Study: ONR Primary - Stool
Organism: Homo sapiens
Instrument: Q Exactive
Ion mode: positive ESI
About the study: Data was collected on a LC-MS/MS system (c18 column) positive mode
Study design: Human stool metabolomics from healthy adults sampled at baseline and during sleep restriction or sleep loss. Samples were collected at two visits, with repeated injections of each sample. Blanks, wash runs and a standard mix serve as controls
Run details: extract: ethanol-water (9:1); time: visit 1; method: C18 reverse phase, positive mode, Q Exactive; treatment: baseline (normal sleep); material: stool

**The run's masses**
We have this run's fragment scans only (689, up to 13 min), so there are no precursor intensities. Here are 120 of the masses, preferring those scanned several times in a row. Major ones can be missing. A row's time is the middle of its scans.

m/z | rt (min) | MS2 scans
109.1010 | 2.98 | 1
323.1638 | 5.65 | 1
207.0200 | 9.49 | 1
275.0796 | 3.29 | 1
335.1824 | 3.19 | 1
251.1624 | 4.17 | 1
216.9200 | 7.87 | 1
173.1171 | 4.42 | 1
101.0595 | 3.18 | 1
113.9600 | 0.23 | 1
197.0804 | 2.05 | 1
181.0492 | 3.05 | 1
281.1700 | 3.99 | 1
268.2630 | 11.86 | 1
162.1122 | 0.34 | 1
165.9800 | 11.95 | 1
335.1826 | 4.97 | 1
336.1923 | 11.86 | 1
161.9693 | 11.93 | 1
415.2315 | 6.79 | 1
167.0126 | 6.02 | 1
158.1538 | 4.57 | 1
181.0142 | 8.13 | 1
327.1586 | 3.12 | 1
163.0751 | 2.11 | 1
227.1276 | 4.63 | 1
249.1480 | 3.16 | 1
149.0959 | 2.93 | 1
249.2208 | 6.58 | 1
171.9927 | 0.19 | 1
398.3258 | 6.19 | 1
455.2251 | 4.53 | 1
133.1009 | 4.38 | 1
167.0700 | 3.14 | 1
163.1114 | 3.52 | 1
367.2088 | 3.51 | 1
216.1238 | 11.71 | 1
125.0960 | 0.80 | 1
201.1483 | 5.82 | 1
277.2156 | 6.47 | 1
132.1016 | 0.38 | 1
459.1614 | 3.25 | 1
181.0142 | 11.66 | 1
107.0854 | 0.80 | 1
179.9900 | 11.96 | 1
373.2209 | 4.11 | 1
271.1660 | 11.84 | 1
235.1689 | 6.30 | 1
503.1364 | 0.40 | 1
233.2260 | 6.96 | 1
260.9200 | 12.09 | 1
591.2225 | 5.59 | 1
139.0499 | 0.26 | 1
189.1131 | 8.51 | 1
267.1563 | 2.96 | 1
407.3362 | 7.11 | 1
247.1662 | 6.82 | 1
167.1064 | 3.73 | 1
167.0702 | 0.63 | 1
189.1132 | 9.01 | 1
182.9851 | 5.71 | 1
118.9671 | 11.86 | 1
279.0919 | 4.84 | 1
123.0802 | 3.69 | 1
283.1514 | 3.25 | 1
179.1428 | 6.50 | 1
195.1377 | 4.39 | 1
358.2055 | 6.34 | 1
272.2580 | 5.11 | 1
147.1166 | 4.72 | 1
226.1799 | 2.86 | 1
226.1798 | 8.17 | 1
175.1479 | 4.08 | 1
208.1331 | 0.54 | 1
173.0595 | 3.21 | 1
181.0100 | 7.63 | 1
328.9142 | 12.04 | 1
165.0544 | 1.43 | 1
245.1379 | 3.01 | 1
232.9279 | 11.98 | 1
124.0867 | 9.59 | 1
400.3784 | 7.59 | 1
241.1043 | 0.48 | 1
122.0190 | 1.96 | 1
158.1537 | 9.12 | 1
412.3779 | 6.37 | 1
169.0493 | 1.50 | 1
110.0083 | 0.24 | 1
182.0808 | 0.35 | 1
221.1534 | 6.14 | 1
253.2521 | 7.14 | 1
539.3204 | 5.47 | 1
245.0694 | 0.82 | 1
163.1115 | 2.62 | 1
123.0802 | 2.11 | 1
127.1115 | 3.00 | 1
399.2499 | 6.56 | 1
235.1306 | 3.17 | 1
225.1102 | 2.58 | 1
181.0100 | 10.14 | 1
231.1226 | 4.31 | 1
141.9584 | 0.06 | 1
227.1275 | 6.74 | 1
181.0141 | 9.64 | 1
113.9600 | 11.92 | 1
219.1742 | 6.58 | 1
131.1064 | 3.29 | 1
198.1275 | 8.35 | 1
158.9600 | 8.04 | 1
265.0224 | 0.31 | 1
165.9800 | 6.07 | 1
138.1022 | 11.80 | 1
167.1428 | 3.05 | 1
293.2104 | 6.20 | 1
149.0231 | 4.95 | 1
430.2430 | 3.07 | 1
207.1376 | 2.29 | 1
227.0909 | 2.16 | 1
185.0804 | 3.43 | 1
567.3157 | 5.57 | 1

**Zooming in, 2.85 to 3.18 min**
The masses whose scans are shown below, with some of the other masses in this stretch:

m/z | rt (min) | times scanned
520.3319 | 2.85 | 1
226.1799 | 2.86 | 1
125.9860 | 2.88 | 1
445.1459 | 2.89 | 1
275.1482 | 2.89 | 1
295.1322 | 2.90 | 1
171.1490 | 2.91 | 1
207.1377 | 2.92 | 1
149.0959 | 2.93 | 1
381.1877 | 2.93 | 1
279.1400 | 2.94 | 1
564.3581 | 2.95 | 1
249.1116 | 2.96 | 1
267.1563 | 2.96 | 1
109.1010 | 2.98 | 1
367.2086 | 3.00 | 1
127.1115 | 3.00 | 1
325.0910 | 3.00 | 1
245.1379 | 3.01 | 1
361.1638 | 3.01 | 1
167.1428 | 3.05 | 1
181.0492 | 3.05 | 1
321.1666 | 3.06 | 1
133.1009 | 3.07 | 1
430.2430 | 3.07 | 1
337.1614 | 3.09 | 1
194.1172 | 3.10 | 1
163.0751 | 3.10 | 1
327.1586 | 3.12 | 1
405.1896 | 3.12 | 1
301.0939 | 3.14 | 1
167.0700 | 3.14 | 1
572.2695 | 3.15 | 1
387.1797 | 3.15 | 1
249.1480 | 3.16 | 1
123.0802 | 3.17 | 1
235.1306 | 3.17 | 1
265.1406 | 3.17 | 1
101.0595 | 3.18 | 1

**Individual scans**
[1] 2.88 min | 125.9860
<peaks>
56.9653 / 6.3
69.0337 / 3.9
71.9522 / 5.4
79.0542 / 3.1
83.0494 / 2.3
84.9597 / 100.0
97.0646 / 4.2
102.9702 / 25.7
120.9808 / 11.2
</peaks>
Probably not a sample metabolite as such: calcium adduct ion, CaC3H4NO2+. (p = 0.65)

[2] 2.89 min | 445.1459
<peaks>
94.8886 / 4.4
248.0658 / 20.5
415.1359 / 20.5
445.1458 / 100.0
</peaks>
Ion formula probably C21H26NaO9+. (p = 0.85).
Assigned peaks:
- 248.0658: C11H13NaO5+•
- 415.1359: C20H24NaO8+
- 445.1458: C21H26NaO9+ precursor

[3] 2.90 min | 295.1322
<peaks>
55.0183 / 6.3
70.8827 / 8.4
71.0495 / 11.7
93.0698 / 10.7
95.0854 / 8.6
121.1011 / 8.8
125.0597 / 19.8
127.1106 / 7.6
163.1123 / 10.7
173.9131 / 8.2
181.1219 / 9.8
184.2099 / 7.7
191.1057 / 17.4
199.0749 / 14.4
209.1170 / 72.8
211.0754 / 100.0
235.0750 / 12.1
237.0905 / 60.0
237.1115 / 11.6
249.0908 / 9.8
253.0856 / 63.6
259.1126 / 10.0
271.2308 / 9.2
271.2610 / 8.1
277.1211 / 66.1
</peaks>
C19H19O3+; most likely C19H18O3 as [M+H]+. No structure assigned. (p = 0.87).
Ranked candidates for C19H18O3 [M+H]+:
- 0.13 O=C1C=CCCc2ccc(O)c(c2)-c2cc(ccc2O)CC1
- 0.07 O=C1C=CCCCc2ccc(O)c(c2)-c2cc(ccc2O)C1
- 0.04 O=C1C=CCc2ccc(O)c(c2)-c2cc(ccc2O)CCC1
- 0.76 not listed
Assigned peaks:
- 55.0183: C3H3O+
- 71.0495: C4H7O+
- 93.0698: C7H9+
- 95.0854: C7H11+
- 121.1011: C9H13+
- 125.0597: C7H9O2+
- 163.1123: C11H15O+
- 191.1057: C12H15O2+
- 199.0749: C13H11O2+
- 211.0754: C14H11O2+
- 235.0750: C16H11O2+
- 237.0905: C16H13O2+
- 249.0908: C17H13O2+
- 253.0856: C16H13O3+

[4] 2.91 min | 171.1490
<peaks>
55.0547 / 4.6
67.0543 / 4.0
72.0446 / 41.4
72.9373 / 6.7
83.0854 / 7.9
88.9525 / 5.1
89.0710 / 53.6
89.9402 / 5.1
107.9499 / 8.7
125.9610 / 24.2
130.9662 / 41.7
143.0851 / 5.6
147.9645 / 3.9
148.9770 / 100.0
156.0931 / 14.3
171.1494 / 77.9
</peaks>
Ion formula probably C9H19N2O+.

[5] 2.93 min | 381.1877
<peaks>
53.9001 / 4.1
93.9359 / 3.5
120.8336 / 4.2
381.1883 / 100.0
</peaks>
Ion formula probably C18H30NaO7+. A better scan would help confirm this.

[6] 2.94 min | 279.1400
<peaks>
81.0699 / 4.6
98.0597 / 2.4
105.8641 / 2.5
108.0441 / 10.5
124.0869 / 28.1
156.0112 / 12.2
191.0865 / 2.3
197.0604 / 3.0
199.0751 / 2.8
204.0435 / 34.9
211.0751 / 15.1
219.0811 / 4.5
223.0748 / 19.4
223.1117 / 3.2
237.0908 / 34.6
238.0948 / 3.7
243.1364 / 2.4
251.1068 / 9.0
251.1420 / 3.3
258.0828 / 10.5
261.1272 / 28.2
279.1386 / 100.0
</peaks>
Ion formula probably C19H19O2+. (p = 0.74).
Assigned peaks:
- 81.0699: C6H9+
- 197.0604: C13H9O2+
- 199.0751: C13H11O2+
- 211.0751: C14H11O2+
- 219.0811: C16H11O+
- 223.0748: C15H11O2+
- 223.1117: C16H15O+
- 237.0908: C16H13O2+
- 251.1068: C17H15O2+
- 251.1420: C18H19O+
- 261.1272: C19H17O+
- 279.1386: C19H19O2+ precursor

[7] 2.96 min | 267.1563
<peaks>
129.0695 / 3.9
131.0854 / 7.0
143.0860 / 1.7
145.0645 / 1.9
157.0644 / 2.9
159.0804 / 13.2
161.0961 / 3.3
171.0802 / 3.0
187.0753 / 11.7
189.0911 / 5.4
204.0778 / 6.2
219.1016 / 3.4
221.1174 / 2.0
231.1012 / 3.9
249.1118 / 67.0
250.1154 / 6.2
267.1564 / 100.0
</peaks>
No annotation.

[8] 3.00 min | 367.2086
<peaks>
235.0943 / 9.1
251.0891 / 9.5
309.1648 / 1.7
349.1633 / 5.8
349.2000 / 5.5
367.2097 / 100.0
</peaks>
C18H32NaO6+; most likely C18H32O6 as [M+Na]+. No structure assigned. (p = 0.98).
Assigned peaks:
- 235.0943: C11H16NaO4+
- 251.0891: C11H16NaO5+
- 367.2097: C18H32NaO6+ precursor

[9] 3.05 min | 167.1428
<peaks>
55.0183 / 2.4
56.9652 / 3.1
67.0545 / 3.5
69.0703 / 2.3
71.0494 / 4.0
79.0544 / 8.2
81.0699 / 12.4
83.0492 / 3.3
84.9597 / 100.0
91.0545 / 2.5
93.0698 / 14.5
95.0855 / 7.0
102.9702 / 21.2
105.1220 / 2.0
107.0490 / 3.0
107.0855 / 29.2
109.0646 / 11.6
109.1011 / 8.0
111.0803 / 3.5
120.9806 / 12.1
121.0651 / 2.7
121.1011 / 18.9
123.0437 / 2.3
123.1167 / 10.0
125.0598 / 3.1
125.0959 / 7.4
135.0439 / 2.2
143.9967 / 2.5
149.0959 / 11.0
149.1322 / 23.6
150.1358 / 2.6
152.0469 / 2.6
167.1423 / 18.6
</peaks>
C11H19O+; most likely C11H18O as [M+H]+. No structure assigned.

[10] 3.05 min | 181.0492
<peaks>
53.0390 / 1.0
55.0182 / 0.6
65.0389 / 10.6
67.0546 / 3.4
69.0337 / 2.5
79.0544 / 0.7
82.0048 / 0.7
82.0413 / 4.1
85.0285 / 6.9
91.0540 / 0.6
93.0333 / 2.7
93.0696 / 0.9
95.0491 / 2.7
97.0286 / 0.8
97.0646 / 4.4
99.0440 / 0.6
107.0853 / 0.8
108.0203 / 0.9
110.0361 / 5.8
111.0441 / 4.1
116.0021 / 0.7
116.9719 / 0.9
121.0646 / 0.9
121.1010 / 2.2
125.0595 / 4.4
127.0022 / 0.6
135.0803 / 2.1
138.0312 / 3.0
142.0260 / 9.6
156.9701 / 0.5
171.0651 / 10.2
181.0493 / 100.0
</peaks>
[M+H-H2O]+ of C9H10O5; best candidate, uncertain: Syringic acid, COc1cc(C(=O)O)cc(OC)c1O. (p = 0.55).
Ranked candidates for C9H10O5 [M+H-H2O]+:
- 0.55 Syringic acid, COc1cc(C(=O)O)cc(OC)c1O
- 0.05 3-Hydroxy-4,5-dimethoxybenzoic acid, COc1cc(C(=O)O)cc(O)c1OC
- 0.40 not listed
Assigned peaks:
- 53.0390: C4H5+
- 55.0182: C3H3O+
- 65.0389: C5H5+
- 67.0546: C5H7+
- 69.0337: C4H5O+
- 79.0544: C6H7+
- 85.0285: C4H5O2+
- 91.0540: C7H7+
- 93.0333: C6H5O+
- 93.0696: C7H9+
- 95.0491: C6H7O+
- 97.0286: C5H5O2+
- 97.0646: C6H9O+
- 99.0440: C5H7O2+
- 110.0361: C6H6O2+•
- 111.0441: C6H7O2+
- 125.0595: C7H9O2+
- 127.0022: C5H3O4+
- 138.0312: C7H6O3+•
- 142.0260: C6H6O4+•
- 181.0493: C9H9O4+ precursor

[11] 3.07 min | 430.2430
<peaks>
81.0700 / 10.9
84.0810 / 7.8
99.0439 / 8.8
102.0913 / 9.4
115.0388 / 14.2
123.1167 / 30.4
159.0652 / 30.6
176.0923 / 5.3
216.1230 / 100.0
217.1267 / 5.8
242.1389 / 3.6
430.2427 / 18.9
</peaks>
Likely COC(=O)CCC(=O)OCCN1C(C)(C)CC(OC(=O)CCC(=O)OC)CC1(C)C (C21H35NO8, [M+H]+). (p = 0.78).
Ranked candidates for C21H35NO8 [M+H]+:
- 0.78 COC(=O)CCC(=O)OCCN1C(C)(C)CC(OC(=O)CCC(=O)OC)CC1(C)C
- 0.22 not listed
Assigned peaks:
- 81.0700: C6H9+
- 84.0810: C5H10N+ tetrahydropyridinium (piperidine type)
- 99.0439: C5H7O2+
- 102.0913: C5H12NO+
- 115.0388: C5H7O3+ (*C(=O)CCC(=O)OC)
- 123.1167: C9H15+
- 159.0652: C7H11O4+ (*CCOC(=O)CCC(=O)OC)
- 176.0923: C7H14NO4+
- 216.1230: C10H18NO4+
- 430.2427: C21H36NO8+ precursor

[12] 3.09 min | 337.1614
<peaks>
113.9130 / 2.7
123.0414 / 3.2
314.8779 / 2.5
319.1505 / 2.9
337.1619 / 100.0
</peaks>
Ion formula probably C16H26NaO6+. (p = 0.90).
Assigned peaks:
- 123.0414: C5H8NaO2+
- 319.1505: C16H24NaO5+
- 337.1619: C16H26NaO6+ precursor

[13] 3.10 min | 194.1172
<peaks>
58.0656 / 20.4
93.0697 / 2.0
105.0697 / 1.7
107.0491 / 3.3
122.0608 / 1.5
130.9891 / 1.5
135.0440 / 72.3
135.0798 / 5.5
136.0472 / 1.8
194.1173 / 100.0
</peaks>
C11H16NO2+; most likely C11H16NO2 as [M]+. No structure assigned. (p = 0.87).
Ranked candidates for C11H16NO2 [M]+:
- 0.53 (4-carboxyphenyl)methyl-trimethylazanium, C[N+](C)(C)Cc1ccc(C(=O)O)cc1
- 0.06 (3-carboxyphenyl)methyl-trimethylazanium, C[N+](C)(C)Cc1cccc(C(=O)O)c1
- 0.41 not listed
Assigned peaks:
- 58.0656: C3H8N+
- 107.0491: C7H7O+
- 135.0440: C8H7O2+
- 135.0798: C9H11O+
- 194.1173: C11H16NO2+ precursor

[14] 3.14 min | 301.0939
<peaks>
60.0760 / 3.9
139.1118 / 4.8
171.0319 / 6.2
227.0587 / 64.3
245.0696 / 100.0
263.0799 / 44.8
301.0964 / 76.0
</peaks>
Reads as metal adduct ion. (p = 0.64)

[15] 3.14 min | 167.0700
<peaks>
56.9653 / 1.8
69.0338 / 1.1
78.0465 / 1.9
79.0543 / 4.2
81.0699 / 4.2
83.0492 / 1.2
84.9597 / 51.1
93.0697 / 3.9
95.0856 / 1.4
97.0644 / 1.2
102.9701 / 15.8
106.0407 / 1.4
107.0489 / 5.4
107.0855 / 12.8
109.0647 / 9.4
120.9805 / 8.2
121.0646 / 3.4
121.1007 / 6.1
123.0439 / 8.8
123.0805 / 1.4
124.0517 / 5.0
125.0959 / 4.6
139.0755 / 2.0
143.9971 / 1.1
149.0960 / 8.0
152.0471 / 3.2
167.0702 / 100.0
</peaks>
The ion is C9H11O3+.

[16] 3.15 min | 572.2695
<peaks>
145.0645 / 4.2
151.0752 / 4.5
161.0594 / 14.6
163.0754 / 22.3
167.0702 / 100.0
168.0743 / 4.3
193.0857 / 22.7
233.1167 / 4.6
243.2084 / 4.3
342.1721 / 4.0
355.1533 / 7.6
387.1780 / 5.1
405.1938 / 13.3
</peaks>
[M+NH4]+ of C27H38O12; a weak lead is Ssioriside, COc1cc(CC(CO)C(COC2OCC(O)C(O)C2O)Cc2cc(OC)c(O)c(OC)c2)cc(OC)c1O or something close to it. (p = 0.67). Class: Lignan glycosides.
Assigned peaks:
- 145.0645: C10H9O+
- 151.0752: C9H11O2+
- 161.0594: C10H9O2+
- 163.0754: C10H11O2+
- 167.0702: C9H11O3+
- 193.0857: C11H13O3+
- 233.1167: C14H17O3+
- 405.1938: C25H27NO4+•

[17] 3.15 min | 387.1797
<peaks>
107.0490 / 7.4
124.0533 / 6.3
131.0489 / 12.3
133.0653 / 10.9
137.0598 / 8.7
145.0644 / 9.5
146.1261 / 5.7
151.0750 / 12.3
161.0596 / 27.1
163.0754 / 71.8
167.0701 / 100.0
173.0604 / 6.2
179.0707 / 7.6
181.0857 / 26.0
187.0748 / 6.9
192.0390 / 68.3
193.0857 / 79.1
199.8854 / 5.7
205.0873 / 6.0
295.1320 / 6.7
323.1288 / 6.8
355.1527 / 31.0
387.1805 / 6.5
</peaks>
Ion formula probably C22H27O6+. (p = 0.63).
Assigned peaks:
- 107.0490: C7H7O+
- 131.0489: C9H7O+
- 133.0653: C9H9O+
- 137.0598: C8H9O2+
- 145.0644: C10H9O+
- 151.0750: C9H11O2+
- 161.0596: C10H9O2+
- 163.0754: C10H11O2+
- 167.0701: C9H11O3+
- 173.0604: C11H9O2+
- 179.0707: C10H11O3+
- 181.0857: C10H13O3+
- 187.0748: C12H11O2+
- 193.0857: C11H13O3+
- 295.1320: C19H19O3+
- 355.1527: C21H23O5+
- 387.1805: C22H27O6+ precursor

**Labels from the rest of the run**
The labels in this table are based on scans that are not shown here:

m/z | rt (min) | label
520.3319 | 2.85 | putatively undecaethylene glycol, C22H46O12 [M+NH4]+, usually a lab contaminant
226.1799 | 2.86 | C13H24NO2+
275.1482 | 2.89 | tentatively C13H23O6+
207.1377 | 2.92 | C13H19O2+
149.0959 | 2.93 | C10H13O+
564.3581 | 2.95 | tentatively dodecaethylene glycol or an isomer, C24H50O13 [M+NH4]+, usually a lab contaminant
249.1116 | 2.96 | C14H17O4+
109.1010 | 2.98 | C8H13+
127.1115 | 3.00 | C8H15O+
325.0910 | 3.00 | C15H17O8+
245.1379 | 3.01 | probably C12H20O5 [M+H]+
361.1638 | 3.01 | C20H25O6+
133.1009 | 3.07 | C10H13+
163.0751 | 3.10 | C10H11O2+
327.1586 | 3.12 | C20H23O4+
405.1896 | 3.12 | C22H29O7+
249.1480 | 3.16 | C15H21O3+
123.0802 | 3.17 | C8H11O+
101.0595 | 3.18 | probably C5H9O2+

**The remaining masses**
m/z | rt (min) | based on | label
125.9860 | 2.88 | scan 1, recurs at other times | probably a calcium adduct ion (perhaps background, or a peak's tail)
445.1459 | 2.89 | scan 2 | tentatively C21H26NaO9+
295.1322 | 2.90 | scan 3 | probably C19H18O3 [M+H]+
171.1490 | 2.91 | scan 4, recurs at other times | tentatively C9H19N2O+ (perhaps background, or a peak's tail)
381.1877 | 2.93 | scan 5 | tentatively C18H30NaO7+
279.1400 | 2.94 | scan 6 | tentatively C19H19O2+
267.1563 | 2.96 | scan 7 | not assigned
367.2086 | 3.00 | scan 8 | probably C18H32O6 [M+Na]+
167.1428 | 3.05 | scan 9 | probably C11H18O [M+H]+
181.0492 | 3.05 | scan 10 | tentatively Syringic acid, C9H10O5 [M+H-H2O]+
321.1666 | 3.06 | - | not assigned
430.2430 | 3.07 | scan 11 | likely COC(=O)CCC(=O)OCCN1C(C)(C)CC(OC(=O)CCC(=O)OC)CC1(C)C, C21H35NO8 [M+H]+, usually a lab contaminant
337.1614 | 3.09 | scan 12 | tentatively C16H26NaO6+
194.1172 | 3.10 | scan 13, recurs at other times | probably C11H16NO2 [M]+ (perhaps background, or a peak's tail)
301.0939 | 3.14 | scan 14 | probably a metal adduct ion
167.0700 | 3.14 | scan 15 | probably C9H11O3+
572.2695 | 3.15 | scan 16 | tentatively Ssioriside or an isomer, C27H38O12 [M+NH4]+
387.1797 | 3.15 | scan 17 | tentatively C22H27O6+
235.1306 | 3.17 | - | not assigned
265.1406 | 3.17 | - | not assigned